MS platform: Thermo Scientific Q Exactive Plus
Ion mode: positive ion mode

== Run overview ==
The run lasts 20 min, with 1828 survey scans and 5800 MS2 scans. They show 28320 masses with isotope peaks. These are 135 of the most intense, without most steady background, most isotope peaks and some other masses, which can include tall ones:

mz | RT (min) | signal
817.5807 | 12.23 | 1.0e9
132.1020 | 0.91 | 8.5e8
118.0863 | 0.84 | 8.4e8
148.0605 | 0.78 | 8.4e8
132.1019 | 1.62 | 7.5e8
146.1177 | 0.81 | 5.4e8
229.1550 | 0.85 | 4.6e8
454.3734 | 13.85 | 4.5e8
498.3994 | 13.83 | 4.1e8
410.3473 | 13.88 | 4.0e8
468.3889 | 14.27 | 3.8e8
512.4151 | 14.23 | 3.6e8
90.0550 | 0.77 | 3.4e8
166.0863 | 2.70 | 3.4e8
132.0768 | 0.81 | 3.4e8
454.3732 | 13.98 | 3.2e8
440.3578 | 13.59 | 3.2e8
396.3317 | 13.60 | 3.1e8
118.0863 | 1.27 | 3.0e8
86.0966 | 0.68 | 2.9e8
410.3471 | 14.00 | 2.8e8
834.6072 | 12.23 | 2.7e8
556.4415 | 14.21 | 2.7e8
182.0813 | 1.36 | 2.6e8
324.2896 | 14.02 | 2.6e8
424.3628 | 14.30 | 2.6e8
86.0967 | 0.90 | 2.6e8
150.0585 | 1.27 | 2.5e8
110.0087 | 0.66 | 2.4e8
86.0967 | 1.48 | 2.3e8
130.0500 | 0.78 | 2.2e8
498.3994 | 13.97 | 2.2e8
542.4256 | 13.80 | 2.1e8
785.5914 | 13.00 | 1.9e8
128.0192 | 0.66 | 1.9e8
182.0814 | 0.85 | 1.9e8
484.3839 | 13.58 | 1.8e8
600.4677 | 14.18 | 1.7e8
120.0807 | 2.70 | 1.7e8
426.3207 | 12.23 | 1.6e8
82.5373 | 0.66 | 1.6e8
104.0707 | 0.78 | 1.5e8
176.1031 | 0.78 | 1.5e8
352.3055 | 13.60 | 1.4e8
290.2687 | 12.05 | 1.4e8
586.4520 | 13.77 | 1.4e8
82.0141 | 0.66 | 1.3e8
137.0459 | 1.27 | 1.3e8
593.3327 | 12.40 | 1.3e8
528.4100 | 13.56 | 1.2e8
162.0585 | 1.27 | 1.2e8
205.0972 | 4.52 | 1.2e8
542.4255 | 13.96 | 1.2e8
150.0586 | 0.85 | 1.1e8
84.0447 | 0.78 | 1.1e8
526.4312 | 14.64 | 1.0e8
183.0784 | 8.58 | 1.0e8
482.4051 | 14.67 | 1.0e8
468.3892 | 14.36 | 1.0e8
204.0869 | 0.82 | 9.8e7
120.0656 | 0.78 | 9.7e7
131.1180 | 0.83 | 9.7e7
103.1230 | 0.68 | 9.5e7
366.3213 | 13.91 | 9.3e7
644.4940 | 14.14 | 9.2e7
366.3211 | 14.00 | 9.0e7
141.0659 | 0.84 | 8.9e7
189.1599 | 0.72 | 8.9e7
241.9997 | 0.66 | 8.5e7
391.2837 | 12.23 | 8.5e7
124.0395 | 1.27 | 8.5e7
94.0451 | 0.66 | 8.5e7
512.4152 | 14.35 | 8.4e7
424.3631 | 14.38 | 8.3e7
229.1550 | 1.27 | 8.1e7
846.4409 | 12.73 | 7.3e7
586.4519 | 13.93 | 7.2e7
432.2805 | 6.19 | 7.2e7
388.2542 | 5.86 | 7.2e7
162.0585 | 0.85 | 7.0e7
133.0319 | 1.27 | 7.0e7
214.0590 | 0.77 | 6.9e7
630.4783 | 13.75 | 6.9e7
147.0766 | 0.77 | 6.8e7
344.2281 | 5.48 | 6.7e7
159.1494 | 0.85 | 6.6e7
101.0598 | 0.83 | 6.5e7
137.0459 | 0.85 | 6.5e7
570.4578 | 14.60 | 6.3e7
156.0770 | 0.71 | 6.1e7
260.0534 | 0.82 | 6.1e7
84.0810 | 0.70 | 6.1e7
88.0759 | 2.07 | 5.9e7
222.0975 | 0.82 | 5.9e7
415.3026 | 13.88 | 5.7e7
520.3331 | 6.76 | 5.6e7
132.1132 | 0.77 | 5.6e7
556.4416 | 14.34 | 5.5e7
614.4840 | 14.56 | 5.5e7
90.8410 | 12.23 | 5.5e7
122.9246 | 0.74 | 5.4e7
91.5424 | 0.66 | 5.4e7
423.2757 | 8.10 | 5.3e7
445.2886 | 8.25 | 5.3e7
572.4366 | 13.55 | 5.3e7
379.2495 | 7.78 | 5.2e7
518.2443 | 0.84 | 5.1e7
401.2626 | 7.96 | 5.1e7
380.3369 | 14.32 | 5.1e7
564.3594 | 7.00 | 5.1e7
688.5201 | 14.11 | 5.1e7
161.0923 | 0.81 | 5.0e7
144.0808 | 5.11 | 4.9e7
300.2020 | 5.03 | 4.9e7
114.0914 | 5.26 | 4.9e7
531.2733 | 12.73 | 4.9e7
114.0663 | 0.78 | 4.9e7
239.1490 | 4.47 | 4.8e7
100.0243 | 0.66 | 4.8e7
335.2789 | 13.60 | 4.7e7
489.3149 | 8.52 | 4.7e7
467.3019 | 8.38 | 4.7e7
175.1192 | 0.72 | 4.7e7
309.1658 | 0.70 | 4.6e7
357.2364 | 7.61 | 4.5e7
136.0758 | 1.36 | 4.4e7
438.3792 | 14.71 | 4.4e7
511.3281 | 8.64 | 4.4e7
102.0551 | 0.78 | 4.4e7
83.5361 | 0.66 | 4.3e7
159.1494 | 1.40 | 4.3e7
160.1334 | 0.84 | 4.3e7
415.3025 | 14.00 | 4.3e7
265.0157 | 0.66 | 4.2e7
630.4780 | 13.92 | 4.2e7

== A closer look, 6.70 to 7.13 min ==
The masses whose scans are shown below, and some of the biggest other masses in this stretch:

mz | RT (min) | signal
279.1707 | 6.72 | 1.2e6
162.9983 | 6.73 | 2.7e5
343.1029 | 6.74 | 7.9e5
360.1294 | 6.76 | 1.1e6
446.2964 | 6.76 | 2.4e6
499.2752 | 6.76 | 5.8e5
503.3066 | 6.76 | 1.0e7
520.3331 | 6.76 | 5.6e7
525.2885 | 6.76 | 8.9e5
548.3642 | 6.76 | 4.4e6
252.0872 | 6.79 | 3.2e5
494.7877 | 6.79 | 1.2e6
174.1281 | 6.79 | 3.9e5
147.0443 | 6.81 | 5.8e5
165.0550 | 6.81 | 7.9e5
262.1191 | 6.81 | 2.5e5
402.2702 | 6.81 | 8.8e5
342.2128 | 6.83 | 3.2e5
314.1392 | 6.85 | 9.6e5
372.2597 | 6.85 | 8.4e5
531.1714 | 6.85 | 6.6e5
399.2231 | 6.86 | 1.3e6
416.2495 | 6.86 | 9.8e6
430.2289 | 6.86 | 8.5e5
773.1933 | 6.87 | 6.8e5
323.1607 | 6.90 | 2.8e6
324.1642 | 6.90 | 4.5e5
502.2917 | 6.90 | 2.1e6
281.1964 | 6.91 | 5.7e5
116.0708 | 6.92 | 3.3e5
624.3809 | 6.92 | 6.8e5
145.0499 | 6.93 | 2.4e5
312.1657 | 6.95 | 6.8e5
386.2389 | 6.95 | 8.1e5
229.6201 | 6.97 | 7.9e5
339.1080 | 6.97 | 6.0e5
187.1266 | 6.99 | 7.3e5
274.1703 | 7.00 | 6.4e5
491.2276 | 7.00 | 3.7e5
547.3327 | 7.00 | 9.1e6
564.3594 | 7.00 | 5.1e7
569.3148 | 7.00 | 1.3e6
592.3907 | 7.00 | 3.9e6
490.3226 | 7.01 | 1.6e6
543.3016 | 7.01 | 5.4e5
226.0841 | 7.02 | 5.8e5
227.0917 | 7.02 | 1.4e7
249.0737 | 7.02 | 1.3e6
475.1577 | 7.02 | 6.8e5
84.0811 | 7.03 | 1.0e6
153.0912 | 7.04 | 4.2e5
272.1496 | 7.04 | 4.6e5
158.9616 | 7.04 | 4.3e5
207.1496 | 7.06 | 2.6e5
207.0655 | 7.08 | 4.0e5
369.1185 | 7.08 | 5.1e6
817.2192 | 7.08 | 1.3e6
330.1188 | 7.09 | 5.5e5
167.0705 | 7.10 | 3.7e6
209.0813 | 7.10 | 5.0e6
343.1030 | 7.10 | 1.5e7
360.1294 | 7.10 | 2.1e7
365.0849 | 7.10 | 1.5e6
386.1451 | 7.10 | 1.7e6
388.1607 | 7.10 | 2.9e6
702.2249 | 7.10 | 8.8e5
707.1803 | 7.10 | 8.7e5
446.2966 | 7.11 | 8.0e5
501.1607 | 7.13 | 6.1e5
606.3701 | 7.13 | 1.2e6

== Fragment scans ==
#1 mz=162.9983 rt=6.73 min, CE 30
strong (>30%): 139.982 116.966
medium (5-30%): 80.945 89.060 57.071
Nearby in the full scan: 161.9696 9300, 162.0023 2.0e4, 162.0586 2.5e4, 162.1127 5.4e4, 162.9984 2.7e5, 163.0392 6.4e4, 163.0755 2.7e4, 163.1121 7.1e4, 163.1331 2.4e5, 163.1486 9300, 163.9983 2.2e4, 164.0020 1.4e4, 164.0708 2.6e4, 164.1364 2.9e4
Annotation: Reads as inorganic or metal-containing ion. Confidence 0.80. The spectrum may be mixed.

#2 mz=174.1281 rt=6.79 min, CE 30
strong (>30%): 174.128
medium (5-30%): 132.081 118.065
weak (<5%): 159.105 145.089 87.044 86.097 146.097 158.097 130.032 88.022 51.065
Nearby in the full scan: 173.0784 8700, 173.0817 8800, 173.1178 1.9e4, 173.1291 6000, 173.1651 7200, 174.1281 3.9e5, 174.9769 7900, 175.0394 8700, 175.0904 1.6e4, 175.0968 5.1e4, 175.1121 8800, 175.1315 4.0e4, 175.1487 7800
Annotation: Tentatively 2,2,4-Trimethyl-1,2-dihydroquinoline, CC1=CC(C)(C)Nc2ccccc21 (C12H15N, [M+H]+). Confidence 0.65.
Structure candidates for C12H15N [M+H]+, most likely first: 2,2,4-Trimethyl-1,2-dihydroquinoline, CC1=CC(C)(C)Nc2ccccc21, p=0.65 | not listed, p=0.35
Peak assignments: 86.097 C5H12N+ | 118.065 C8H8N+ | 132.081 C9H10N+ | 145.089 C10H11N+• | 146.097 C10H12N+ | 158.097 C11H12N+ | 159.105 C11H13N+• | 174.128 C12H16N+ precursor

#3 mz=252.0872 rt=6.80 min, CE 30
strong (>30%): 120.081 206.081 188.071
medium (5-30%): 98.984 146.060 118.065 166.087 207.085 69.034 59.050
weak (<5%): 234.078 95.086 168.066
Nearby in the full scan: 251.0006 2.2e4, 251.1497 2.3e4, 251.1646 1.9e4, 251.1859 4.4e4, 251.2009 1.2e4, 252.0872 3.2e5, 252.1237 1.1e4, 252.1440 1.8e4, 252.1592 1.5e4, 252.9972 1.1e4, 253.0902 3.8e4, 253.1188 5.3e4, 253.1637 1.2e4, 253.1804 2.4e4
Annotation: [M+H]+ of C12H13NO5, probably n-carboxyacetyl-d-phenylalanine, O=C(O)CC(=O)NC(Cc1ccccc1)C(=O)O. Confidence 0.74.
Structure candidates for C12H13NO5 [M+H]+, most likely first: n-carboxyacetyl-d-phenylalanine, O=C(O)CC(=O)NC(Cc1ccccc1)C(=O)O, p=0.74 | not listed, p=0.26
Peak assignments: 59.050 C3H7O+ | 69.034 C4H5O+ | 95.086 C7H11+ | 118.065 C8H8N+ | 120.081 C8H10N+ phenylalanine immonium | 146.060 C9H8NO+ | 166.087 C9H12NO2+ (*NC(Cc1ccccc1)C(=O)O) | 168.066 C8H10NO3+ | 188.071 C11H10NO2+ | 206.081 C11H12NO3+

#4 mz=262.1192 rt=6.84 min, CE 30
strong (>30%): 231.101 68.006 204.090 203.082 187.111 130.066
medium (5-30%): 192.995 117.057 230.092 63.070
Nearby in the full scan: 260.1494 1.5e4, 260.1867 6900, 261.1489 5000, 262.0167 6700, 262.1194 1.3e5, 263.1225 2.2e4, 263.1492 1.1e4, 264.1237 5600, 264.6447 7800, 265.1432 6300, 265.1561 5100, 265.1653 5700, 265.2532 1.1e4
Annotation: Mass differences fit CH4O to 230.092. Fragments with one fitting formula: 130.066 C9H8N+. No formula scored well. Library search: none.

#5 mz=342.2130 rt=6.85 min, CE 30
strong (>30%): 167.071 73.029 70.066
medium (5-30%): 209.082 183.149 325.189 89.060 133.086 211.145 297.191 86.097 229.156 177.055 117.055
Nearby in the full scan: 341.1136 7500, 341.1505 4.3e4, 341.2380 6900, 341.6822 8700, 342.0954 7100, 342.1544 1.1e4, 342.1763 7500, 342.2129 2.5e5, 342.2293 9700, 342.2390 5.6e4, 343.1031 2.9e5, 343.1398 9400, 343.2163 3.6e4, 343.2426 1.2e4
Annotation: The ion is C14H32NO8+. A better scan would help confirm this. Confidence 0.97.
Peak assignments: 73.029 C3H5O2+ | 89.060 C4H9O2+ | 117.055 C5H9O3+ | 167.071 C9H11O3+ | 177.055 C10H9O3+ | 297.191 C13H29O7+

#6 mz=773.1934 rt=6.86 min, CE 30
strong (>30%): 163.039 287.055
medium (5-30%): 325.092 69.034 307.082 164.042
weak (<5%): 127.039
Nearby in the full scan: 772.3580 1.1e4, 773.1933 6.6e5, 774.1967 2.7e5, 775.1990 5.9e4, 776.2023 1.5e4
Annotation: [M+H]+ of C36H36O19; a weak lead is O=C(C=Cc1ccc(O)c(O)c1)OCC1OC(Oc2c(-c3ccc(O)cc3)oc3cc(OC4OC(CO)C(O)C(O)C4O)cc(O)c3c2=O)C(O)C(O)C1O or something close to it. Confidence 0.53.
Structure candidates for C36H36O19 [M+H]+, most likely first: O=C(C=Cc1ccc(O)c(O)c1)OCC1OC(Oc2c(-c3ccc(O)cc3)oc3cc(OC4OC(CO)C(O)C(O)C4O)cc(O)c3c2=O)C(O)C(O)C1O, p=0.09 | O=C(C=Cc1ccc(O)c(O)c1)OCC1OC(Oc2cc(O)c3c(=O)c(OC4OC(CO)C(O)C(O)C4O)c(-c4ccc(O)cc4)oc3c2)C(O)C(O)C1O (in silico), p=0.03 | not listed, p=0.88
Peak assignments: 69.034 C4H5O+ | 127.039 C6H7O3+ | 163.039 C9H7O3+ | 287.055 C15H11O6+ | 307.082 C15H15O7+ | 325.092 C15H17O8+

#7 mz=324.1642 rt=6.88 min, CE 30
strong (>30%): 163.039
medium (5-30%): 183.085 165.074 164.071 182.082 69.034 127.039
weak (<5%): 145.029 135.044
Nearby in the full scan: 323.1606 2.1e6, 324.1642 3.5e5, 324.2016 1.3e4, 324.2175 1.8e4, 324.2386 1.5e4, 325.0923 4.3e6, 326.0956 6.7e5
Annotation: Fragments with one fitting formula: 127.039 C6H7O3+, 69.034 C4H5O+. No formula scored well. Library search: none.

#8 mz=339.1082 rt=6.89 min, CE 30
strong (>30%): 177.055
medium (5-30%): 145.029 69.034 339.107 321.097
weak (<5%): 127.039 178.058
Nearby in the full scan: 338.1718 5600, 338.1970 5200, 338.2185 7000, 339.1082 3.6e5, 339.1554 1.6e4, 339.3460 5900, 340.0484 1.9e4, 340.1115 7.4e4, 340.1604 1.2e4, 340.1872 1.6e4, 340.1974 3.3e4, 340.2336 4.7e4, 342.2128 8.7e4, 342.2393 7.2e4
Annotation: [M+H-H2O]+ of C16H20O9; a weak lead is HY-N2723, COc1cc(C=CC(=O)OCC2OC(O)C(O)C(O)C2O)ccc1O or something close to it. Confidence 0.51.
Structure candidates for C16H20O9 [M+H-H2O]+, most likely first: HY-N2723, COc1cc(C=CC(=O)OCC2OC(O)C(O)C(O)C2O)ccc1O, p=0.19 | Feruloyl Hexoside, COc1cc(C=CC(=O)OC2OC(CO)C(O)C(O)C2O)ccc1O, p=0.14 | not listed, p=0.67
Peak assignments: 69.034 C4H5O+ | 127.039 C6H7O3+ | 145.029 C9H5O2+ | 177.055 C10H9O3+ | 321.097 C16H17O7+ | 339.107 C16H19O8+ precursor

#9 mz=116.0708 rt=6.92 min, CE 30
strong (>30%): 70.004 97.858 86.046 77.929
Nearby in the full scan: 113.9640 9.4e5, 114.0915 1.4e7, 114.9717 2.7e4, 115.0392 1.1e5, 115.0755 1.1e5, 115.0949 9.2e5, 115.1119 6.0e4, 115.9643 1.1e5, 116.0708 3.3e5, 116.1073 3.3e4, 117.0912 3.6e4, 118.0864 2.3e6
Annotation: The ion is C5H10NO2+. May be an in-source fragment. Some main peaks are unassigned, so the spectrum may be mixed.

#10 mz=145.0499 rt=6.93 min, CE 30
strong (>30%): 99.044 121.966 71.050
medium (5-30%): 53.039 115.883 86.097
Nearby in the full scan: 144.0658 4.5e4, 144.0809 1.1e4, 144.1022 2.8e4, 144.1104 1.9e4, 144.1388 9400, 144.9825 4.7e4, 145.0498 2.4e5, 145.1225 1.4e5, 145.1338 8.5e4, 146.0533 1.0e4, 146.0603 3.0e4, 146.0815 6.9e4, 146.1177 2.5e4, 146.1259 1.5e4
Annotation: Mass differences fit CH2O2 to 99.044, C2H2O3 to 71.050. Fragments with one fitting formula: 99.044 C5H7O2+, 71.050 C4H7O+, 53.039 C4H5+. No formula scored well. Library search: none. The spectrum may be mixed.

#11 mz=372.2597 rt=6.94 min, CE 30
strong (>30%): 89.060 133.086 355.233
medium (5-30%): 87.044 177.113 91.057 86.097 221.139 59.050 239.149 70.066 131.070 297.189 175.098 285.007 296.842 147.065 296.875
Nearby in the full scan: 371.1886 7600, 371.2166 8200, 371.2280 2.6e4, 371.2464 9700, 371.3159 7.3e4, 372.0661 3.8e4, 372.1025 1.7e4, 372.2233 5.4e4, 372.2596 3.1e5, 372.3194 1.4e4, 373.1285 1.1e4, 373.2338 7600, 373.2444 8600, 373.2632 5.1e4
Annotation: Likely formula C16H34O8 ([M+NH4]+, ion C16H38NO8+). A better scan would help confirm this. Confidence 0.93.
Structure candidates for C16H34O8 [M+NH4]+, most likely first: COCCOCCOCCOCCOCCOCCOCCOC, p=0.07 | CC(O)COC(C)COCCOCCOCCOCCOCCO (in silico), p=0.05 | OCCCOCCOCCOCCOCCOCCOCCCO, p=0.03 | not listed, p=0.85
Peak assignments: 59.050 C3H7O+ | 87.044 C4H7O2+ | 89.060 C4H9O2+ | 131.070 C6H11O3+ | 147.065 C6H11O4+ | 177.113 C8H17O4+ | 239.149 C10H23O6+ | 355.233 C16H35O8+

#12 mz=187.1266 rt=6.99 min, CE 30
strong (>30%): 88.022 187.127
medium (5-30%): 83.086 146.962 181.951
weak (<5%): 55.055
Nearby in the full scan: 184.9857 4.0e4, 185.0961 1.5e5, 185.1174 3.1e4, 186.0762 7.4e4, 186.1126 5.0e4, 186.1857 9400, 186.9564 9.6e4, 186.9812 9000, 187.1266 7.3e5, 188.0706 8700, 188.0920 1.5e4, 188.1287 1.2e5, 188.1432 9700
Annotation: [M+H]+ of C9H18N2S; a weak lead is 3-cyclohexyl-1,1-dimethylthiourea, CN(C)C(=S)NC1CCCCC1 or something close to it. Confidence 0.52.
Structure candidates for C9H18N2S [M+H]+, most likely first: 3-cyclohexyl-1,1-dimethylthiourea, CN(C)C(=S)NC1CCCCC1, p=0.47 | not listed, p=0.53
Peak assignments: 55.055 C4H7+ | 83.086 C6H11+ | 88.022 C3H6NS+ | 187.127 C9H19N2S+ precursor

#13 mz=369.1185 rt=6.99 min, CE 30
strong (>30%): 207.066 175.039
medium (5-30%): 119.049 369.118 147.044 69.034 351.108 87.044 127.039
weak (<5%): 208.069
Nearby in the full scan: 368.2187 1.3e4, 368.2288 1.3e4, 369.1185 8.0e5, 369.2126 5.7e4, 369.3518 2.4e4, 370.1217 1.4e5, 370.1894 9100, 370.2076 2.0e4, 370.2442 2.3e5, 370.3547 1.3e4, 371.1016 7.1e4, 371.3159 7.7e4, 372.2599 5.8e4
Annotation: The ion is C17H21O9+. Confidence 1.00. Likely class: Cinnamic acids and derivatives.
Peak assignments: 69.034 C4H5O+ | 87.044 C4H7O2+ | 119.049 C8H7O+ | 127.039 C6H7O3+ | 147.044 C9H7O2+ | 175.039 C10H7O3+ | 207.066 C11H11O4+ | 351.108 C17H19O8+ | 369.118 C17H21O9+ precursor

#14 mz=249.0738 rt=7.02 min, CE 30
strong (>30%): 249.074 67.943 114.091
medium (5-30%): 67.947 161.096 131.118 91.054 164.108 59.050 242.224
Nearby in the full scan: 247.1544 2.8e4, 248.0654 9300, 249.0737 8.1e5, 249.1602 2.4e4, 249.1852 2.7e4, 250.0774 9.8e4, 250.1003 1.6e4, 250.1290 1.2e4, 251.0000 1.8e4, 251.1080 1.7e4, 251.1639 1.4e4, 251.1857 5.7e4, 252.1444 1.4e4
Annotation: The ion is C11H14NaO5+. This ion alone may not settle the call. Some main peaks are unassigned, so the spectrum may be mixed.

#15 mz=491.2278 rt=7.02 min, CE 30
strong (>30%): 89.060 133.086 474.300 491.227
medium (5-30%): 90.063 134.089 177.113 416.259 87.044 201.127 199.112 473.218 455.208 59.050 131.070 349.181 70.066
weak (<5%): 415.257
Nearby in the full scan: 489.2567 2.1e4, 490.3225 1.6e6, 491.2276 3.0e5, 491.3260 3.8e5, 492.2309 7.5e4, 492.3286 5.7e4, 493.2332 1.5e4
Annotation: Tentative composition C26H35O9+. Confidence 0.55. The spectrum may be mixed.
Peak assignments: 59.050 C3H7O+ | 87.044 C4H7O2+ | 89.060 C4H9O2+ | 131.070 C6H11O3+ | 177.113 C8H17O4+ | 199.112 C14H15O+ | 201.127 C14H17O+ | 349.181 C23H25O3+ | 455.208 C26H31O7+ | 473.218 C26H33O8+ | 491.227 C26H35O9+ precursor

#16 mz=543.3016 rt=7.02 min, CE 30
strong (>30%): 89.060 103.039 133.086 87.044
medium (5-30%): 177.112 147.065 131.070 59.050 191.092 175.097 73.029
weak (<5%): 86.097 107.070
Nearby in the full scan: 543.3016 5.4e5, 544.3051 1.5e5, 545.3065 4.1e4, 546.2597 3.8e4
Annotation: The ion is C24H47O13+. Confidence 0.97.
Structure candidates for C24H46O13 [M+H]+, most likely first: CC(C)(C)OC(=O)COCCOCCOCCOCCOCCOCCOCCOCCOCC(=O)O, p=0.14 | not listed, p=0.86
Peak assignments: 59.050 C3H7O+ | 73.029 C3H5O2+ | 87.044 C4H7O2+ | 89.060 C4H9O2+ | 103.039 C4H7O3+ | 107.070 C4H11O3+ | 131.070 C6H11O3+ | 147.065 C6H11O4+ | 175.097 C8H15O4+ | 177.112 C8H17O4+ | 191.092 C8H15O5+

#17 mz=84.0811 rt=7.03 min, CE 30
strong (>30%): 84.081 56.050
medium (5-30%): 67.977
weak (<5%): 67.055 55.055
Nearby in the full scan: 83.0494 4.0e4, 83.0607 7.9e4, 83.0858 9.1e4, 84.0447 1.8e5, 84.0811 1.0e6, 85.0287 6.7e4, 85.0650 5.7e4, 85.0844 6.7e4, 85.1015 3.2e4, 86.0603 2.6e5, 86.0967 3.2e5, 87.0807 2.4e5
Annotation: Likely formula C5H9N ([M+H]+, ion C5H10N+). Confidence 0.71.
Structure candidates for C5H9N [M+H]+, most likely first: Pentanenitrile, CCCCC#N, p=0.35 | 2-Methylbutyronitrile, CCC(C)C#N, p=0.06 | 2,4-dimethyl-1,2-dihydroazete, CC1=CC(C)N1, p=0.03 | not listed, p=0.56
Peak assignments: 55.055 C4H7+ | 56.050 C3H6N+ | 67.055 C5H7+ | 84.081 C5H10N+ precursor

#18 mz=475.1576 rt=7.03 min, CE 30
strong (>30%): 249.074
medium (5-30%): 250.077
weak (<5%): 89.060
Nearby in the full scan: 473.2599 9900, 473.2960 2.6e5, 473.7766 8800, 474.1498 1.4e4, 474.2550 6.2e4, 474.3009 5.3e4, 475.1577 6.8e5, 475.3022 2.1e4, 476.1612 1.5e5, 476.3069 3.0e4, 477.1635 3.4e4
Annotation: Appears at about the same time as scan 14, and together they fit one molecule, C11H14O5, as [M+Na]+ there and [2M+Na]+ here. That would make the ion C22H28NaO10+.
Peak assignments: 89.060 C4H9O2+ | 249.074 C11H14NaO5+

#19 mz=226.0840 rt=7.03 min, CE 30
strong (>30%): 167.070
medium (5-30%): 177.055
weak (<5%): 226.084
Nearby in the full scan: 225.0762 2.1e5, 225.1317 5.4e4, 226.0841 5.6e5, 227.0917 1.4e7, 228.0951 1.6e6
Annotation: Tentative formulas, best first: C7H17NO5P+, score 0.29; C12H13NNaO2+, score 0.10. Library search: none.

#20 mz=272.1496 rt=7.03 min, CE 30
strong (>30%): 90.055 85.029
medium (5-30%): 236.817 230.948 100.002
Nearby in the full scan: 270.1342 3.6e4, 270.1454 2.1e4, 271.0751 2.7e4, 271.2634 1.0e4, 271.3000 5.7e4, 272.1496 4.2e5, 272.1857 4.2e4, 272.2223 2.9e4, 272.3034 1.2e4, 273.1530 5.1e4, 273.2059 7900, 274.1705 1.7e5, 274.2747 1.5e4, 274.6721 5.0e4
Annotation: Tentative formulas, best first: C13H22NO5+, score 0.79. If C13H22NO5+: assigned product ions: 100.002 C3H2NO3+, 90.055 C3H8NO2+, 85.029 C4H5O2+. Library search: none.

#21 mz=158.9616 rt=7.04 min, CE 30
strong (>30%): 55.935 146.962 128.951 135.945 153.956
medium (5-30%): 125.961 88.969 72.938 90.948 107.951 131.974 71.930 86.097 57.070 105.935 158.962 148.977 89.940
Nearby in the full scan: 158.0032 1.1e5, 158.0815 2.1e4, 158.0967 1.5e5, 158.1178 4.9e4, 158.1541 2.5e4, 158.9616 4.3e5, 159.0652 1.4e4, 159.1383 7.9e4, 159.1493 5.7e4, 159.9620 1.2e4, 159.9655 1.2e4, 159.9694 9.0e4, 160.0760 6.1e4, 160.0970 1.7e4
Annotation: Reads as salt cluster ion. Confidence 0.80.

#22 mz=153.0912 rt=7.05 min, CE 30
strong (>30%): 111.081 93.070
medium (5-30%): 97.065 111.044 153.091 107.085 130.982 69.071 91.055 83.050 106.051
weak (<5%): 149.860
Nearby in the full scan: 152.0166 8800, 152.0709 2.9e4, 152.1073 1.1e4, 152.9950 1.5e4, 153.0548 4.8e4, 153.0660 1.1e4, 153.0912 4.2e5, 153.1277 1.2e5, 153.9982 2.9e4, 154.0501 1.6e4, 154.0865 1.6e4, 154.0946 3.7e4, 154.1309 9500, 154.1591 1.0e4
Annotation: The ion is C9H13O2+. Confidence 1.00.
Peak assignments: 69.071 C5H9+ | 83.050 C5H7O+ | 91.055 C7H7+ | 93.070 C7H9+ | 97.065 C6H9O+ | 107.085 C8H11+ | 111.044 C6H7O2+ | 111.081 C7H11O+ | 153.091 C9H13O2+ precursor

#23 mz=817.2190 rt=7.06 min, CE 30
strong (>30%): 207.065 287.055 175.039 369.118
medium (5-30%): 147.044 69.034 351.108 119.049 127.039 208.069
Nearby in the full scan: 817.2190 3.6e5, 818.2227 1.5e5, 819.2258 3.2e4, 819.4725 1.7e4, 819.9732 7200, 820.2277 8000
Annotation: [M+H]+ of C38H40O20; a weak lead is COc1cc(C=CC(=O)OCC2OC(Oc3cc(O)c4c(=O)c(OC5OC(CO)C(O)C(O)C5O)c(-c5ccc(O)cc5)oc4c3)C(O)C(O)C2O)cc(OC)c1O or something close to it. Confidence 0.52.
Structure candidates for C38H40O20 [M+H]+, most likely first: COc1cc(C=CC(=O)OCC2OC(Oc3cc(O)c4c(=O)c(OC5OC(CO)C(O)C(O)C5O)c(-c5ccc(O)cc5)oc4c3)C(O)C(O)C2O)cc(OC)c1O, p=0.24 | COc1cc(C=CC(=O)OCC2OC(Oc3ccc(-c4oc5cc(O)cc(O)c5c(=O)c4OC4OC(CO)C(O)C(O)C4O)cc3)C(O)C(O)C2O)cc(OC)c1O, p=0.13 | COc1cc(C=CC(=O)OC2C(COC3OC(CO)C(O)C(O)C3O)OC(Oc3cc4c(O)cc(=O)cc-4oc3-c3ccc(O)c(O)c3)C(O)C2O)cc(OC)c1O, p=0.10 | COc1cc(C=CC(=O)OCC2OC(Oc3c(-c4ccc(O)cc4)oc4cc(OC5OC(CO)C(O)C(O)C5O)cc(O)c4c3=O)C(O)C(O)C2O)cc(OC)c1O, p=0.09 | COc1cc(C=CC(=O)OC2C(Oc3c(-c4ccc(OC5OC(CO)C(O)C(O)C5O)cc4)oc4cc(O)cc(O)c4c3=O)OC(CO)C(O)C2O)cc(OC)c1O, p=0.05 | not listed, p=0.39
Peak assignments: 69.034 C4H5O+ | 119.049 C8H7O+ | 127.039 C6H7O3+ | 147.044 C9H7O2+ | 175.039 C10H7O3+ | 207.065 C11H11O4+ | 287.055 C15H11O6+ | 351.108 C17H19O8+ | 369.118 C17H21O9+

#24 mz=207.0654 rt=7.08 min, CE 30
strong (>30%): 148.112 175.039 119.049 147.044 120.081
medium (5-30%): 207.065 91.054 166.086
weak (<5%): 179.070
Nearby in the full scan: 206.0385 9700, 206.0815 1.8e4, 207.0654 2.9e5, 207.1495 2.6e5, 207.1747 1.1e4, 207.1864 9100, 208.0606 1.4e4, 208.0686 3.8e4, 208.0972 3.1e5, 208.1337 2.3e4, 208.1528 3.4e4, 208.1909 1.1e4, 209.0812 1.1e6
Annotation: Comes out with scan 23, which has this ion among its fragments, so it may be a piece broken off in the ion source. Without that clue: Mass differences fit CH4O to 175.039, C2H4O2 to 147.044. Fragments with one fitting formula: 91.054 C7H7+. No formula scored well. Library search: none. The spectrum may be mixed.

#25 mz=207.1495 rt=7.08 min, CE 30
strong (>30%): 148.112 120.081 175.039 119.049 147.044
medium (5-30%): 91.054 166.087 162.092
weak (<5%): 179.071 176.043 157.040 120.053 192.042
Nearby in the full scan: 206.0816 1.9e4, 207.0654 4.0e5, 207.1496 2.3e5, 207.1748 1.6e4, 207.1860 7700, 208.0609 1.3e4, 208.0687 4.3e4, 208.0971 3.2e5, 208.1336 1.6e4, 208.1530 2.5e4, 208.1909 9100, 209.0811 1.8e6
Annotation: Tentative composition C12H19N2O+. The call may need more than this one scan. Confidence 0.83. The spectrum may be mixed.
Peak assignments: 91.054 C7H7+ | 119.049 C8H7O+ | 120.081 C8H10N+ | 148.112 C10H14N+ | 162.092 C10H12NO+

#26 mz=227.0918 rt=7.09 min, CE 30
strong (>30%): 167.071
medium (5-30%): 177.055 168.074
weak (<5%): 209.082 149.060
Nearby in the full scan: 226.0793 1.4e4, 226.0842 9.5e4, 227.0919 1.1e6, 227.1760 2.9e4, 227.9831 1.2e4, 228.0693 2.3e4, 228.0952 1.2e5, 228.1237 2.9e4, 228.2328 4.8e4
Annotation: Elutes with scan 14, and the two masses fit one molecule, C11H14O5, as [M+Na]+ there and [M+H]+ here. The ion is then C11H15O5+.
Peak assignments: 149.060 C9H9O2+ | 167.071 C9H11O3+ | 177.055 C10H9O3+ | 209.082 C11H13O4+

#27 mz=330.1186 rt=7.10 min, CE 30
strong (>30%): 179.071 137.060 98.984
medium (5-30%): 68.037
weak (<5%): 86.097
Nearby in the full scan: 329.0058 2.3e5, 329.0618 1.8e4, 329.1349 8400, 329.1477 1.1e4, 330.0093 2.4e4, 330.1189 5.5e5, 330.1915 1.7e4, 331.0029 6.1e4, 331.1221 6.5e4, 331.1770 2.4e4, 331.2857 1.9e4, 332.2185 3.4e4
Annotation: Likely formula C14H16O8 ([M+NH4]+, ion C14H20NO8+). Confidence 0.92.
Structure candidates for C14H16O8 [M+NH4]+, most likely first: COc1cc(CCC(=O)OC(CC(=O)O)C(=O)O)ccc1O (in silico), p=0.14 | not listed, p=0.86
Peak assignments: 137.060 C8H9O2+ | 179.071 C10H11O3+

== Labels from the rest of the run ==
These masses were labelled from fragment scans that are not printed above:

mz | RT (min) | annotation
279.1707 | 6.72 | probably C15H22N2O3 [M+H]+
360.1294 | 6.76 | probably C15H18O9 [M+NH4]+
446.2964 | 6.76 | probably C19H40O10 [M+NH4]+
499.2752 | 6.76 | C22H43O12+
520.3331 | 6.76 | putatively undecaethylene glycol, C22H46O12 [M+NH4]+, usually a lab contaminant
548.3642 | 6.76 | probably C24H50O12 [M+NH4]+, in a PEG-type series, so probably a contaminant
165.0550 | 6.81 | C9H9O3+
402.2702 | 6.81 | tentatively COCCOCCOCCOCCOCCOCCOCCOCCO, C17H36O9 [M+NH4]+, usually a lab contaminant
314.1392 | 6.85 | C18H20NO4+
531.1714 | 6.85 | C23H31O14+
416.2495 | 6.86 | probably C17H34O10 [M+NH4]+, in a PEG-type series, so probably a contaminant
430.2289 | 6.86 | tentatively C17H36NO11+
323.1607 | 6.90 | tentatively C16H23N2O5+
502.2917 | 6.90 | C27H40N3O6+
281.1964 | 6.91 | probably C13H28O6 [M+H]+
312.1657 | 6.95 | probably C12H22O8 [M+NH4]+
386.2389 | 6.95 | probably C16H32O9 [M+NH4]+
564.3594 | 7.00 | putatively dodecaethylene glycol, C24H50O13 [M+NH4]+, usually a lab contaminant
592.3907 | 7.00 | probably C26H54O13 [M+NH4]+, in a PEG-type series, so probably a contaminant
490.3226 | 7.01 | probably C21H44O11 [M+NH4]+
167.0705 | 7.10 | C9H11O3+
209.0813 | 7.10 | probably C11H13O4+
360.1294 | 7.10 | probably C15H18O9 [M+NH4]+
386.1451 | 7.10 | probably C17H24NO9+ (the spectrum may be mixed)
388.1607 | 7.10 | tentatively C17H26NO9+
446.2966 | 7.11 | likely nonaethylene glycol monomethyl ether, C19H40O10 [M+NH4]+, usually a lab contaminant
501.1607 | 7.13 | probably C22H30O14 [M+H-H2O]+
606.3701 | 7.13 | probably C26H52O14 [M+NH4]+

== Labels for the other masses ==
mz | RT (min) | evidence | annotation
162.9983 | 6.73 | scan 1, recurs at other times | probably an inorganic or metal-containing ion (perhaps background, or a peak's tail)
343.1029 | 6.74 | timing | probably [M+H]+ of the molecule that gives 360.1294 (C15H18O9)
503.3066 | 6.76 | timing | probably [M+H]+ of the molecule that gives 520.3331 (putatively undecaethylene glycol), usually a lab contaminant
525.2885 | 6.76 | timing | probably [M+Na]+ of the molecule that gives 520.3331 (putatively undecaethylene glycol), usually a lab contaminant
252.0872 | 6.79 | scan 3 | likely n-carboxyacetyl-d-phenylalanine, C12H13NO5 [M+H]+
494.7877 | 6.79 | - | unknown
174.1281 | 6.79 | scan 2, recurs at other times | tentatively 2,2,4-Trimethyl-1,2-dihydroquinoline, C12H15N [M+H]+, usually a lab contaminant (perhaps background, or a peak's tail)
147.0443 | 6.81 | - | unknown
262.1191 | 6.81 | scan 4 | unknown
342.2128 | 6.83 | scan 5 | probably C14H32NO8+
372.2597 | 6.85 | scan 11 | probably C16H34O8 [M+NH4]+
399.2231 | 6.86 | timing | probably [M+H]+ of the molecule that gives 416.2495 (C17H34O10), in a PEG-type series, so probably a contaminant
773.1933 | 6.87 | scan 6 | tentatively O=C(C=Cc1ccc(O)c(O)c1)OCC1OC(Oc2c(-c3ccc(O)cc3)oc3cc(OC4OC(CO)C(O)C(O)C4O)cc(O)c3c2=O)C(O)C(O)C1O or an isomer, C36H36O19 [M+H]+
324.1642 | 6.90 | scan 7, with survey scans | probably an isotope peak of 323.1607
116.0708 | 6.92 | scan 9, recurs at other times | probably C5H10NO2+ (the spectrum may be mixed) (perhaps background, or a peak's tail)
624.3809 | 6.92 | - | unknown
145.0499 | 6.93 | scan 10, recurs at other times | unknown (perhaps background, or a peak's tail)
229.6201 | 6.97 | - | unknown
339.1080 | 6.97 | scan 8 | tentatively HY-N2723 or an isomer, C16H20O9 [M+H-H2O]+
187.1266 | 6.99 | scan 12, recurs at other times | tentatively 3-cyclohexyl-1,1-dimethylthiourea or an isomer, C9H18N2S [M+H]+ (perhaps background, or a peak's tail)
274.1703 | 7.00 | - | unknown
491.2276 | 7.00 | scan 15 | tentatively C26H35O9+ (the spectrum may be mixed)
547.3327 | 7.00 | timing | probably [M+H]+ of the molecule that gives 564.3594 (putatively dodecaethylene glycol), usually a lab contaminant
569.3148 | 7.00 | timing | probably [M+Na]+ of the molecule that gives 564.3594 (putatively dodecaethylene glycol), usually a lab contaminant
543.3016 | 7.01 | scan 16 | C24H47O13+
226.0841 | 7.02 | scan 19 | unknown
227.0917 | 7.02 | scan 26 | probably C11H14O5 [M+H]+
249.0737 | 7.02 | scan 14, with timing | probably [M+Na]+ of the molecule that gives 227.0917 (C11H14O5)
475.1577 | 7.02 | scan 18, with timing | probably [2M+Na]+ of the molecule that gives 227.0917 (C11H14O5)
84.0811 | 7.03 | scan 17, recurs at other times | probably C5H9N [M+H]+ (perhaps background, or a peak's tail)
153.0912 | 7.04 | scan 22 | C9H13O2+
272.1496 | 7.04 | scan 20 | unknown
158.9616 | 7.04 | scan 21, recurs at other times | probably a salt cluster ion (perhaps background, or a peak's tail)
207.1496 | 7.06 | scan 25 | tentatively C12H19N2O+ (the spectrum may be mixed)
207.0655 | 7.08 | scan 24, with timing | probably an in-source fragment of the molecule that gives 817.2192 (C38H40O20)
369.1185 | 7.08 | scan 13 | C17H21O9+
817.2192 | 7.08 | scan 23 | tentatively COc1cc(C=CC(=O)OCC2OC(Oc3cc(O)c4c(=O)c(OC5OC(CO)C(O)C(O)C5O)c(-c5ccc(O)cc5)oc4c3)C(O)C(O)C2O)cc(OC)c1O or an isomer, C38H40O20 [M+H]+
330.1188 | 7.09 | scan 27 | probably C14H16O8 [M+NH4]+
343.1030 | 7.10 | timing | probably [M+H]+ of the molecule that gives 360.1294 (C15H18O9)
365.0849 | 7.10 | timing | probably [M+Na]+ of the molecule that gives 360.1294 (C15H18O9)
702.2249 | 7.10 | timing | probably [2M+NH4]+ of the molecule that gives 360.1294 (C15H18O9)
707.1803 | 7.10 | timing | probably [2M+Na]+ of the molecule that gives 360.1294 (C15H18O9)

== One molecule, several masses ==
- At 6.76 min, 3 masses probably come from one molecule, putatively undecaethylene glycol (C22H46O12), usually a lab contaminant: 520.3331 [M+NH4]+, 503.3066 [M+H]+ and 525.2885 [M+Na]+.
- At 6.76 min, 2 masses probably come from one molecule, C15H18O9: 360.1294 [M+NH4]+ and 343.1029 [M+H]+.
- At 6.86 min, 2 masses probably come from one molecule, C17H34O10, in a PEG-type series, so probably a contaminant: 416.2495 [M+NH4]+ and 399.2231 [M+H]+.
- At 7.00 min, 3 masses probably come from one molecule, putatively dodecaethylene glycol (C24H50O13), usually a lab contaminant: 564.3594 [M+NH4]+, 547.3327 [M+H]+ and 569.3148 [M+Na]+.
- At 7.02 min, 3 masses probably come from one molecule, C11H14O5: 227.0917 [M+H]+, 249.0737 [M+Na]+ and 475.1577 [2M+Na]+.
- At 7.08 min, 2 masses probably come from one molecule, tentatively COc1cc(C=CC(=O)OCC2OC(Oc3cc(O)c4c(=O)c(OC5OC(CO)C(O)C(O)C5O)c(-c5ccc(O)cc5)oc4c3)C(O)C(O)C2O)cc(OC)c1O or an isomer (C38H40O20): 817.2192 [M+H]+ and 207.0655 fragment.
- At 7.10 min, 5 masses probably come from one molecule, C15H18O9: 360.1294 [M+NH4]+, 343.1030 [M+H]+, 365.0849 [M+Na]+, 707.1803 [2M+Na]+ and 702.2249 [2M+NH4]+.